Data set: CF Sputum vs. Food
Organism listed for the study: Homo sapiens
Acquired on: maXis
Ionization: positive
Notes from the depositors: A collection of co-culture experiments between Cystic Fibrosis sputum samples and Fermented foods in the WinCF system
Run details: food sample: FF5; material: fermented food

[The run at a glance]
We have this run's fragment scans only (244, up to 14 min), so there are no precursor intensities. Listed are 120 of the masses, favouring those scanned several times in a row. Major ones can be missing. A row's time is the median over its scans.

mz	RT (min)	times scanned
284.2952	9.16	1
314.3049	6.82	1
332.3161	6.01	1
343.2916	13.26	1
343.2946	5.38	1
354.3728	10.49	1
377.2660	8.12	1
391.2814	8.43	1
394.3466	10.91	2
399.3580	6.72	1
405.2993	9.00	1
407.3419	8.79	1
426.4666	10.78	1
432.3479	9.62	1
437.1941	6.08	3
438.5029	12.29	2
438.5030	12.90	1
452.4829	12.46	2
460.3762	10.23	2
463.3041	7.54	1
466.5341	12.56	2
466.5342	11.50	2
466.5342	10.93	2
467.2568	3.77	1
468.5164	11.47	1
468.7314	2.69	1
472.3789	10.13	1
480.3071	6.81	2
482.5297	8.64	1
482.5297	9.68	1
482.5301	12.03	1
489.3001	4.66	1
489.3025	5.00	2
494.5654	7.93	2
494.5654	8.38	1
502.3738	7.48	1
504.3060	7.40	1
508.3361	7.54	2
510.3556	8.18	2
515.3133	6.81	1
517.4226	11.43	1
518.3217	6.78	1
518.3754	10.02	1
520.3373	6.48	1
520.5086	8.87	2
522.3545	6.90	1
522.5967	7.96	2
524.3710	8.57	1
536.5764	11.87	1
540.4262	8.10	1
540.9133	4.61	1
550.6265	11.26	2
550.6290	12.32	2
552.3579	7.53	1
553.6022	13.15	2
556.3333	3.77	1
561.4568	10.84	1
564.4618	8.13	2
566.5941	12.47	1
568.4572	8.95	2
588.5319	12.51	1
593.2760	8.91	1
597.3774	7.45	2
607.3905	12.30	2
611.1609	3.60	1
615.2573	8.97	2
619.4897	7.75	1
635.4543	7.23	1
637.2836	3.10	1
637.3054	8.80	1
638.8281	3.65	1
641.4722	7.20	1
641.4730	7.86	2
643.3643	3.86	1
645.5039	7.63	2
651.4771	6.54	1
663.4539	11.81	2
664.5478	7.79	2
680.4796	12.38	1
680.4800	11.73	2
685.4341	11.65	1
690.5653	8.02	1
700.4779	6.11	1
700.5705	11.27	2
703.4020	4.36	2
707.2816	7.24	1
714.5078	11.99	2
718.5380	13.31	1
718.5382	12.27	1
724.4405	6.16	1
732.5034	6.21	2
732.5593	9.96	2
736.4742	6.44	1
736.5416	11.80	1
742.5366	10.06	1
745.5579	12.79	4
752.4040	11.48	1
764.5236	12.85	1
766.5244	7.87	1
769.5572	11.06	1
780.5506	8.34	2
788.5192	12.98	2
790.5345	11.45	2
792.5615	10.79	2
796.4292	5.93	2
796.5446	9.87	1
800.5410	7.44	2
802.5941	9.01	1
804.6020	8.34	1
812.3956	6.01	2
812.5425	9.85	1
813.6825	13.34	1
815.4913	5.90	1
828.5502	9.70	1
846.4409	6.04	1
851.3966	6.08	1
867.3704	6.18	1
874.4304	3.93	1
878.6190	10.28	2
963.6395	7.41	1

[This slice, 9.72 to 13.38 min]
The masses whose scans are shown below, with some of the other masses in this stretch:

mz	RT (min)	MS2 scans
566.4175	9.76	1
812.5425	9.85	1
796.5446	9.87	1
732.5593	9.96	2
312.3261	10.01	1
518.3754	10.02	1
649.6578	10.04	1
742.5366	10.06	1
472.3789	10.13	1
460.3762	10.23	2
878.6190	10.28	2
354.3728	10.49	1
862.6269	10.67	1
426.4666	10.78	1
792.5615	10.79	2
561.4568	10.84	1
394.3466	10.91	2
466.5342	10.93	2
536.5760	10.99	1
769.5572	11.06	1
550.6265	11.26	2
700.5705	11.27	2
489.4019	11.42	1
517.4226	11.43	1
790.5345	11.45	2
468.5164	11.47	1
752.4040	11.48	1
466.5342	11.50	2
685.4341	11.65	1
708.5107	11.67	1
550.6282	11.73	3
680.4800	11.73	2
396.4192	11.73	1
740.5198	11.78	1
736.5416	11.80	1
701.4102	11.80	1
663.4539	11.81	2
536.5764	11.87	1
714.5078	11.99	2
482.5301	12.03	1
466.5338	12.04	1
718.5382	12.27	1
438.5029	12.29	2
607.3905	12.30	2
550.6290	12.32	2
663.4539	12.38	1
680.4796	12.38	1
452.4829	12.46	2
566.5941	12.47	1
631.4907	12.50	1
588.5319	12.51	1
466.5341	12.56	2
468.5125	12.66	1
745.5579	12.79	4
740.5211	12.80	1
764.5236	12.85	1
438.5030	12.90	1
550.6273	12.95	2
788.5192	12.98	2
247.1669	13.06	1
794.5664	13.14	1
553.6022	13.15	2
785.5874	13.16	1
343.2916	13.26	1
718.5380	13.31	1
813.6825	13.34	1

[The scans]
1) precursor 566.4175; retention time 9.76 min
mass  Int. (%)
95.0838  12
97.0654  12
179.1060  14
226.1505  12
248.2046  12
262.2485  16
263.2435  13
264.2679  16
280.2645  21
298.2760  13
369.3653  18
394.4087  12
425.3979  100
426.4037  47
LPE 24:0, C29H60NO7P, [M+H]+; lysophosphatidylethanolamine by its class-specific fragments.
Annotated peaks: m/z 97.0654 C6H9O+; m/z 179.1060 C11H15O2+; m/z 264.2679 C18H34N+; m/z 280.2645 C18H34NO+; m/z 298.2760 C18H36NO2+; m/z 425.3979 C27H53O3+

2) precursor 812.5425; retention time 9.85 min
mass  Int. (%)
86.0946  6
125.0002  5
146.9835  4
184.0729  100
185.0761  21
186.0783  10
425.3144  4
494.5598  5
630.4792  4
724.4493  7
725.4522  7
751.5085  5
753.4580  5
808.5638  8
C44H79NO10P+; most likely C44H78NO10P as [M+H]+. No structure assigned. Estimated probability 0.82. Class: Glycerophospholipids.
Annotated peaks: m/z 125.0002 C2H6O4P+; m/z 146.9835 C4H4O4P+

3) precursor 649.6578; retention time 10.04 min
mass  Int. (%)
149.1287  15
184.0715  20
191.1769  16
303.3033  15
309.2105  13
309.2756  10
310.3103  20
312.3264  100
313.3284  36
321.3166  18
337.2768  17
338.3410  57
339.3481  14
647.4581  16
Fragments with one fitting formula: 149.1287 C6H17N2O2+. Formula: undetermined. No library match.

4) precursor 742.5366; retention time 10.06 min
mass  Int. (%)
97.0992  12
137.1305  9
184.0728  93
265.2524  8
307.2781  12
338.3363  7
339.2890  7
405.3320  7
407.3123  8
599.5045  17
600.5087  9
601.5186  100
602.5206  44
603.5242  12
Composition C41H77NO8P+; not identified further. Estimated probability 0.99. Class: Glycerophospholipids.
Annotated peaks: m/z 265.2524 C18H33O+; m/z 339.2890 C21H39O3+; m/z 599.5045 C39H67O4+; m/z 601.5186 C39H69O4+

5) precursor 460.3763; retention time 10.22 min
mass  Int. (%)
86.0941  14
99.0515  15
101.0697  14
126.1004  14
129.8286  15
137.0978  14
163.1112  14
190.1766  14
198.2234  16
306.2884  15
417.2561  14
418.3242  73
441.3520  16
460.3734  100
Formula: undetermined. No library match.

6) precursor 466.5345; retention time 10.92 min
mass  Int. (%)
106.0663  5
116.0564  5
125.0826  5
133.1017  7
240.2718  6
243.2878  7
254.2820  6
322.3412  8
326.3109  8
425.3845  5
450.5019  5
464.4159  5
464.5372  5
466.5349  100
Tentative composition C32H68N+.

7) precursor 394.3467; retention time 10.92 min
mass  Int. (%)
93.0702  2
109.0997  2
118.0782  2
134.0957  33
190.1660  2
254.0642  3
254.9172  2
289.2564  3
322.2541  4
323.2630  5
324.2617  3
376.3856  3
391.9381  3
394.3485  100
Tentative composition C28H44N+. Estimated probability 0.65. Class: Benzene and substituted derivatives.
Annotated peaks: m/z 93.0702 C7H9+; m/z 134.0957 C9H12N+; m/z 322.2541 C23H32N+ (C5H12 lost); m/z 394.3485 precursor

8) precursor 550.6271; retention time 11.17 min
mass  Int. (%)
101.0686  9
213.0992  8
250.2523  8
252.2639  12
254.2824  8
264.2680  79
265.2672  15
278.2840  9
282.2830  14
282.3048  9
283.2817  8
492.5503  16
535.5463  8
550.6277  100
Tentative composition C38H80N+.

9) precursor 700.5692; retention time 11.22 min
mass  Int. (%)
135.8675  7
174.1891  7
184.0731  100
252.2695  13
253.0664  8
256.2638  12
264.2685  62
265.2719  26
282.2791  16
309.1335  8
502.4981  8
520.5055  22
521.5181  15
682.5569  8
Fragments are those of a hexosylceramide. Mass fits HexCer 18:1;O2/16:0, C40H77NO8, as [M+H]+.
Annotated peaks: m/z 252.2695 C17H34N+; m/z 256.2638 C16H34NO+; m/z 264.2685 C18H34N+; m/z 282.2791 C18H36NO+; m/z 309.1335 C16H21O6+; m/z 502.4981 C34H64NO+

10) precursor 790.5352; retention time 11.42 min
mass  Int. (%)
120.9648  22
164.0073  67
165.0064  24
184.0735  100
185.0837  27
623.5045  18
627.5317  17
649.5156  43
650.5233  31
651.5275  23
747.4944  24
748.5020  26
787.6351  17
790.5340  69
Tentative composition C43H78NNaO8P+. Estimated probability 0.75. Class: Glycerophospholipids.
Annotated peaks: m/z 164.0073 C6H5NaO4+•; m/z 185.0837 C12H11NO+•; m/z 627.5317 C39H72NaO4+; m/z 649.5156 C41H70NaO4+; m/z 650.5233 C37H74NNaO4P+; m/z 747.4944 C41H73NaO8P+ (C2H5N lost); m/z 748.5020 C41H74NaO8P+•; m/z 790.5340 precursor

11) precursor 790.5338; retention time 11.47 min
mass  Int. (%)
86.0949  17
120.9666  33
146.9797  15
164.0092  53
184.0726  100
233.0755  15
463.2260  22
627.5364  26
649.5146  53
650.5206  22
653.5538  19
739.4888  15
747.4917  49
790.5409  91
Tentative composition C43H78NNaO8P+. Estimated probability 0.58. Class: Glycerophospholipids.
Annotated peaks: m/z 164.0092 C2H8NNaO4P+; m/z 649.5146 C41H70NaO4+; m/z 747.4917 C41H73NaO8P+ (C2H5N lost); m/z 790.5409 precursor

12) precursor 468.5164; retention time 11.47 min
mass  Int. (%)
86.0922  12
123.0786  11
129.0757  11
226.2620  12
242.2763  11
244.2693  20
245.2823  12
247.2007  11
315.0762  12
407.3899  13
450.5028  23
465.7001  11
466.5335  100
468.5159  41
Formula: undetermined. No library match.

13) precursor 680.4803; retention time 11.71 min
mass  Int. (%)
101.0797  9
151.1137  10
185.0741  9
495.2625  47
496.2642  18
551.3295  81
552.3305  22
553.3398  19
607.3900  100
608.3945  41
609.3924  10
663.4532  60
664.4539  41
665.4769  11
[M+NH4]+ of C42H63O4P, probably Tris(2,4-di-tert-butylphenyl)phosphate, CC(C)(C)c1ccc(OP(=O)(Oc2ccc(C(C)(C)C)cc2C(C)(C)C)Oc2ccc(C(C)(C)C)cc2C(C)(C)C)c(C(C)(C)C)c1. Estimated probability 0.79. Class: Organic phosphoric acids and derivatives.
Annotated peaks: m/z 551.3295 C34H48O4P+; m/z 607.3900 C38H56O4P+ (C4H11N lost); m/z 663.4532 C42H64O4P+ (NH3 lost)
Possible structures for C42H63O4P [M+NH4]+ (probability): 79% Tris(2,4-di-tert-butylphenyl)phosphate, CC(C)(C)c1ccc(OP(=O)(Oc2ccc(C(C)(C)C)cc2C(C)(C)C)Oc2ccc(C(C)(C)C)cc2C(C)(C)C)c(C(C)(C)C)c1; 21% something else

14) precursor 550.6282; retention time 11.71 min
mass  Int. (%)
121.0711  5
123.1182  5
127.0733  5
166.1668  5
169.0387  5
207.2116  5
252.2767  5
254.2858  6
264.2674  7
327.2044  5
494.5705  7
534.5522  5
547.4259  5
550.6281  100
Tentative composition C38H80N+.

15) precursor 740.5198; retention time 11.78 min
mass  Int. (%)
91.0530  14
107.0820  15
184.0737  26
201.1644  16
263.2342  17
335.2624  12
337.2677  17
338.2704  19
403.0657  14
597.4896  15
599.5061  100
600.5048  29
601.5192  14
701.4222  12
Tentative composition C41H75NO8P+. Estimated probability 0.84. Class: Glycerophospholipids.
Annotated peaks: m/z 201.1644 C15H21+; m/z 335.2624 C24H33N+•; m/z 338.2704 C20H36NO3+; m/z 597.4896 C39H65O4+; m/z 599.5061 C39H67O4+; m/z 601.5192 C39H69O4+

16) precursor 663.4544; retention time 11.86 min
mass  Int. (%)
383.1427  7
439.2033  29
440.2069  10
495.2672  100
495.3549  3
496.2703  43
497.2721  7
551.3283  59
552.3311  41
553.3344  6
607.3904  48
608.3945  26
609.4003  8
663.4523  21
Comes out with scan 13, and together they fit one molecule, C42H63O4P, as [M+NH4]+ there and [M+H]+ here. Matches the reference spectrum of Tris(2,4-di-tert-butylphenyl)phosphate. Formula C42H63O4P, ion [M+H]+, structure CC(C)(C)c1ccc(OP(=O)(Oc2ccc(C(C)(C)C)cc2C(C)(C)C)Oc2ccc(C(C)(C)C)cc2C(C)(C)C)c(C(C)(C)C)c1. Compound class: Organic acids and derivatives > Organic phosphoric acids and derivatives.
Annotated peaks: m/z 383.1427 C22H24O4P+; m/z 439.2033 C26H32O4P+; m/z 495.2672 C30H40O4P+; m/z 551.3283 C34H48O4P+; m/z 607.3904 C38H56O4P+ (C4H8 lost); m/z 663.4523 precursor

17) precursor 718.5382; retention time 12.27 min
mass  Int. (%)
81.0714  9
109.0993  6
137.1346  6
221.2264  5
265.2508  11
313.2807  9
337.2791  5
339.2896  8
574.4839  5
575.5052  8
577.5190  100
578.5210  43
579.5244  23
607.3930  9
phosphatidylethanolamine; PE 34:1; C39H76NO8P; [M+H]+.
Annotated peaks: m/z 221.2264 C16H29+; m/z 339.2896 C21H39O3+; m/z 574.4839 C36H64NO4+; m/z 575.5052 C37H67O4+; m/z 577.5190 C37H69O4+

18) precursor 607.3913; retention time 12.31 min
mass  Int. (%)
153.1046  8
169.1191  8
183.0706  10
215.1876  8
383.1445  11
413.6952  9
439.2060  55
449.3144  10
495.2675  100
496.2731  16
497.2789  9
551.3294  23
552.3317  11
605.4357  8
Tentative composition C38H56O4P+. Estimated probability 0.85.
Annotated peaks: m/z 439.2060 C26H32O4P+; m/z 495.2675 C30H40O4P+; m/z 551.3294 C34H48O4P+ (C4H8 lost)

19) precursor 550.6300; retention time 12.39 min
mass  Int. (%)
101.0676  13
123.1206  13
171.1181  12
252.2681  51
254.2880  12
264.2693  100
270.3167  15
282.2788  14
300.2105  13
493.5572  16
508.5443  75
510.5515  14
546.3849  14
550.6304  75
Tentative composition C38H80N+. Much of the strong signal is not assigned to this ion.

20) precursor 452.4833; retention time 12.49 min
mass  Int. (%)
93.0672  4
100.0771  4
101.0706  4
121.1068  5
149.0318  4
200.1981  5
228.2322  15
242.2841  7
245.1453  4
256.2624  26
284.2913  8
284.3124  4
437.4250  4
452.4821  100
Tentative composition C30H62NO+.

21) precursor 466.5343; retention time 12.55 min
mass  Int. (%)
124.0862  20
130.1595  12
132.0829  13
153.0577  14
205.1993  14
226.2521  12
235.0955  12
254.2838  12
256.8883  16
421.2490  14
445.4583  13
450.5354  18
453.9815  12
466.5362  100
Tentative composition C32H68N+. Much of the strong signal is not assigned to this ion.

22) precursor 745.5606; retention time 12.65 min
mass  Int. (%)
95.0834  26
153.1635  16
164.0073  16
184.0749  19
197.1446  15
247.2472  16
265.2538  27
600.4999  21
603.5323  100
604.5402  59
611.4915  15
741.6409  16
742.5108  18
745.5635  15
Mass differences fit C2H8NO4P to 604.5402. Fragments with one fitting formula: 153.1635 C11H21+. Formula: undetermined. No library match.

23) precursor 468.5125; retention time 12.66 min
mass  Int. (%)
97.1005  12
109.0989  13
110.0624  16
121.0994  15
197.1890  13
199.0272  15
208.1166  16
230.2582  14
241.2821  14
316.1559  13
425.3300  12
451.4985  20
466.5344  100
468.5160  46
Fragments with one fitting formula: 97.1005 C7H13+. Formula: undetermined. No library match.

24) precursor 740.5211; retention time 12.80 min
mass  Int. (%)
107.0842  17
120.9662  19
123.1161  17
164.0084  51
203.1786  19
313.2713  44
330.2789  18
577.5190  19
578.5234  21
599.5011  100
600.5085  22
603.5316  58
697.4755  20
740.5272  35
Fragments are those of a phosphatidylethanolamine. Mass fits PE 36:4, C41H74NO8P, as [M+H]+.
Annotated peaks: m/z 123.1161 C9H15+; m/z 330.2789 C22H36NO+; m/z 577.5190 C37H69O4+; m/z 740.5272 precursor

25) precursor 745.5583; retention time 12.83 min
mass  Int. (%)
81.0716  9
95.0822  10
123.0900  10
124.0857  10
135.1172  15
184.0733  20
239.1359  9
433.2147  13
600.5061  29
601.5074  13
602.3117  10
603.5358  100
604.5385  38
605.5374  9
Fragments with one fitting formula: 135.1172 C10H15+. Formula: undetermined. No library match.

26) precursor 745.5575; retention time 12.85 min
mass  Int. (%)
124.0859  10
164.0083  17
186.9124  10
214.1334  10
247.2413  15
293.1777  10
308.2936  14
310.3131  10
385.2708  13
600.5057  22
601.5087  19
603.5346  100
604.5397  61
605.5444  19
Mass differences fit C2H8NO4P to 604.5397. Formula: undetermined. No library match.

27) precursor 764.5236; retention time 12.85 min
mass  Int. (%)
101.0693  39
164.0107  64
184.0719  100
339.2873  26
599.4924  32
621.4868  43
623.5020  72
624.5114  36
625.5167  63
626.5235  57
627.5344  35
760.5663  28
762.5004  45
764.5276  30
Tentative composition C43H75NO8P+.

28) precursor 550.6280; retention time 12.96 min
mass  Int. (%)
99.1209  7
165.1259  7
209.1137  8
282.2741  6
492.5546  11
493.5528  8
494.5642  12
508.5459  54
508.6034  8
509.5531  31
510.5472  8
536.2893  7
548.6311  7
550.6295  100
Tentative composition C38H80N+.

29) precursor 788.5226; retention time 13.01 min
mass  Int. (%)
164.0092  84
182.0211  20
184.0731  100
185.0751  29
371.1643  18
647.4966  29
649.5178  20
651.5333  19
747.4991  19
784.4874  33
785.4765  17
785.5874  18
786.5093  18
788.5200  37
Tentative composition C45H75NO8P+.

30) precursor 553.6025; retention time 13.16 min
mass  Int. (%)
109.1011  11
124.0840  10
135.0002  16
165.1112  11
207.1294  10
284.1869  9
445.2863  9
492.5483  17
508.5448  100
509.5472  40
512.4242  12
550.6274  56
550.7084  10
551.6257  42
Mass differences fit C2H7N to 508.5448. Fragments with one fitting formula: 109.1011 C8H13+. Formula: undetermined. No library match.

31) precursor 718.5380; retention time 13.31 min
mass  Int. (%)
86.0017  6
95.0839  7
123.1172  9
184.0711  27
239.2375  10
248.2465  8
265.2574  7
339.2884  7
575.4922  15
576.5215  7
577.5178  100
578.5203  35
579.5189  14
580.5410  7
Composition C39H77NO8P+; not identified further. Estimated probability 1.00. Class: Glycerophospholipids.
Annotated peaks: m/z 123.1172 C9H15+; m/z 239.2375 C16H31O+; m/z 339.2884 C21H39O3+; m/z 575.4922 C36H65NO4+•; m/z 577.5178 C37H69O4+

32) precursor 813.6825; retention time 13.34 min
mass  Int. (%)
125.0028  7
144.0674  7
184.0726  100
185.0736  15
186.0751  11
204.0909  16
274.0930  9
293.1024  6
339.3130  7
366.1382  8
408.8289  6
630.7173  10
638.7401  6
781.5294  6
Fragments are those of a sphingomyelin. Mass fits SM 42:2;O2, C47H93N2O6P, as [M+H]+. Sum composition; the individual chains are not resolved.

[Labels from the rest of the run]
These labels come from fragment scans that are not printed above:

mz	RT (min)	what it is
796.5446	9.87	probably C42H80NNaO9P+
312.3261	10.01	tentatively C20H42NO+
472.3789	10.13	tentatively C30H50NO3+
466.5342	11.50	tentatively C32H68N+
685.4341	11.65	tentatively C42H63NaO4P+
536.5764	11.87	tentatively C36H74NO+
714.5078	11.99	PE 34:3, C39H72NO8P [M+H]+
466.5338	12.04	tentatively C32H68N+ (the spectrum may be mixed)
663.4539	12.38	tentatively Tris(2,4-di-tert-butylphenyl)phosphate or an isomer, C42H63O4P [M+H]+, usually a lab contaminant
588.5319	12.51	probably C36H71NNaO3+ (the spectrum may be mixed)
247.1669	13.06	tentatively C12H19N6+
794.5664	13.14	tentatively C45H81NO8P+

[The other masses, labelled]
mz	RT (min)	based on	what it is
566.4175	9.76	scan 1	LPE 24:0, C29H60NO7P [M+H]+
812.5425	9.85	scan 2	probably C44H78NO10P [M+H]+
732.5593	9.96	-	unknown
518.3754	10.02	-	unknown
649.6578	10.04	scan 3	unknown
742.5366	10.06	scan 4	C41H77NO8P+
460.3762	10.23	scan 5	unknown
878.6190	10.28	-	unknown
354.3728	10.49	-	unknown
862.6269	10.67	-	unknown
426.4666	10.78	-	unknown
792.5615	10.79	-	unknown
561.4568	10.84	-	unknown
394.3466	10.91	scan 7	tentatively C28H44N+
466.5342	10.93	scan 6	tentatively C32H68N+
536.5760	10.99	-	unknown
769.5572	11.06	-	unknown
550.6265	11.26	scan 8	tentatively C38H80N+
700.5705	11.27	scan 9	HexCer 18:1;O2/16:0, C40H77NO8 [M+H]+
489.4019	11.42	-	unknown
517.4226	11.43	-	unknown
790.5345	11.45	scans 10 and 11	tentatively C43H78NNaO8P+
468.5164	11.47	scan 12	unknown
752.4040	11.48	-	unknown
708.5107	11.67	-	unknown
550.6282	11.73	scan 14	tentatively C38H80N+
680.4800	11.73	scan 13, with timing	probably [M+NH4]+ of the molecule that gives 663.4539 (putatively Tris(2,4-di-tert-butylphenyl)phosphate), usually a lab contaminant
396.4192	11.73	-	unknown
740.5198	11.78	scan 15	tentatively C41H75NO8P+
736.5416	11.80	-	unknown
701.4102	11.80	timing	probably [M+K]+ of the molecule that gives 663.4539 (putatively Tris(2,4-di-tert-butylphenyl)phosphate), usually a lab contaminant
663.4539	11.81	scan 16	putatively Tris(2,4-di-tert-butylphenyl)phosphate, C42H63O4P [M+H]+, usually a lab contaminant
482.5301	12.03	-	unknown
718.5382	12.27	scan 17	PE 34:1, C39H76NO8P [M+H]+
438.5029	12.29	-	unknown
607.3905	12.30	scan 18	tentatively C38H56O4P+
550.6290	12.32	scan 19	tentatively C38H80N+ (the spectrum may be mixed)
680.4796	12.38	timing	probably [M+NH4]+ of the molecule that gives 663.4539 (tentatively Tris(2,4-di-tert-butylphenyl)phosphate or an isomer), usually a lab contaminant
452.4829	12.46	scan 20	tentatively C30H62NO+
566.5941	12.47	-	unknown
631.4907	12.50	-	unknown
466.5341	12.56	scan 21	tentatively C32H68N+ (the spectrum may be mixed)
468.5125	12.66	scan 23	unknown
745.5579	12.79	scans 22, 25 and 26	unknown
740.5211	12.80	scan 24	PE 36:4, C41H74NO8P [M+H]+
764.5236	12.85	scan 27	tentatively C43H75NO8P+
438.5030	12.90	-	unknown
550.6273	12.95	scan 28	tentatively C38H80N+
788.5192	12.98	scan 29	tentatively C45H75NO8P+
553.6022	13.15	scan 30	unknown
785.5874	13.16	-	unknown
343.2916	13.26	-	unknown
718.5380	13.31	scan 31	C39H77NO8P+
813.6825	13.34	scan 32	SM 42:2;O2, C47H93N2O6P [M+H]+

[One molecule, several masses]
- At 11.81 min, 3 masses probably come from one molecule, putatively Tris(2,4-di-tert-butylphenyl)phosphate (C42H63O4P), usually a lab contaminant: 663.4539 [M+H]+, 680.4800 [M+NH4]+ and 701.4102 [M+K]+.
- At 12.38 min, 2 masses probably come from one molecule, tentatively Tris(2,4-di-tert-butylphenyl)phosphate or an isomer (C42H63O4P), usually a lab contaminant: 663.4539 [M+H]+ and 680.4796 [M+NH4]+.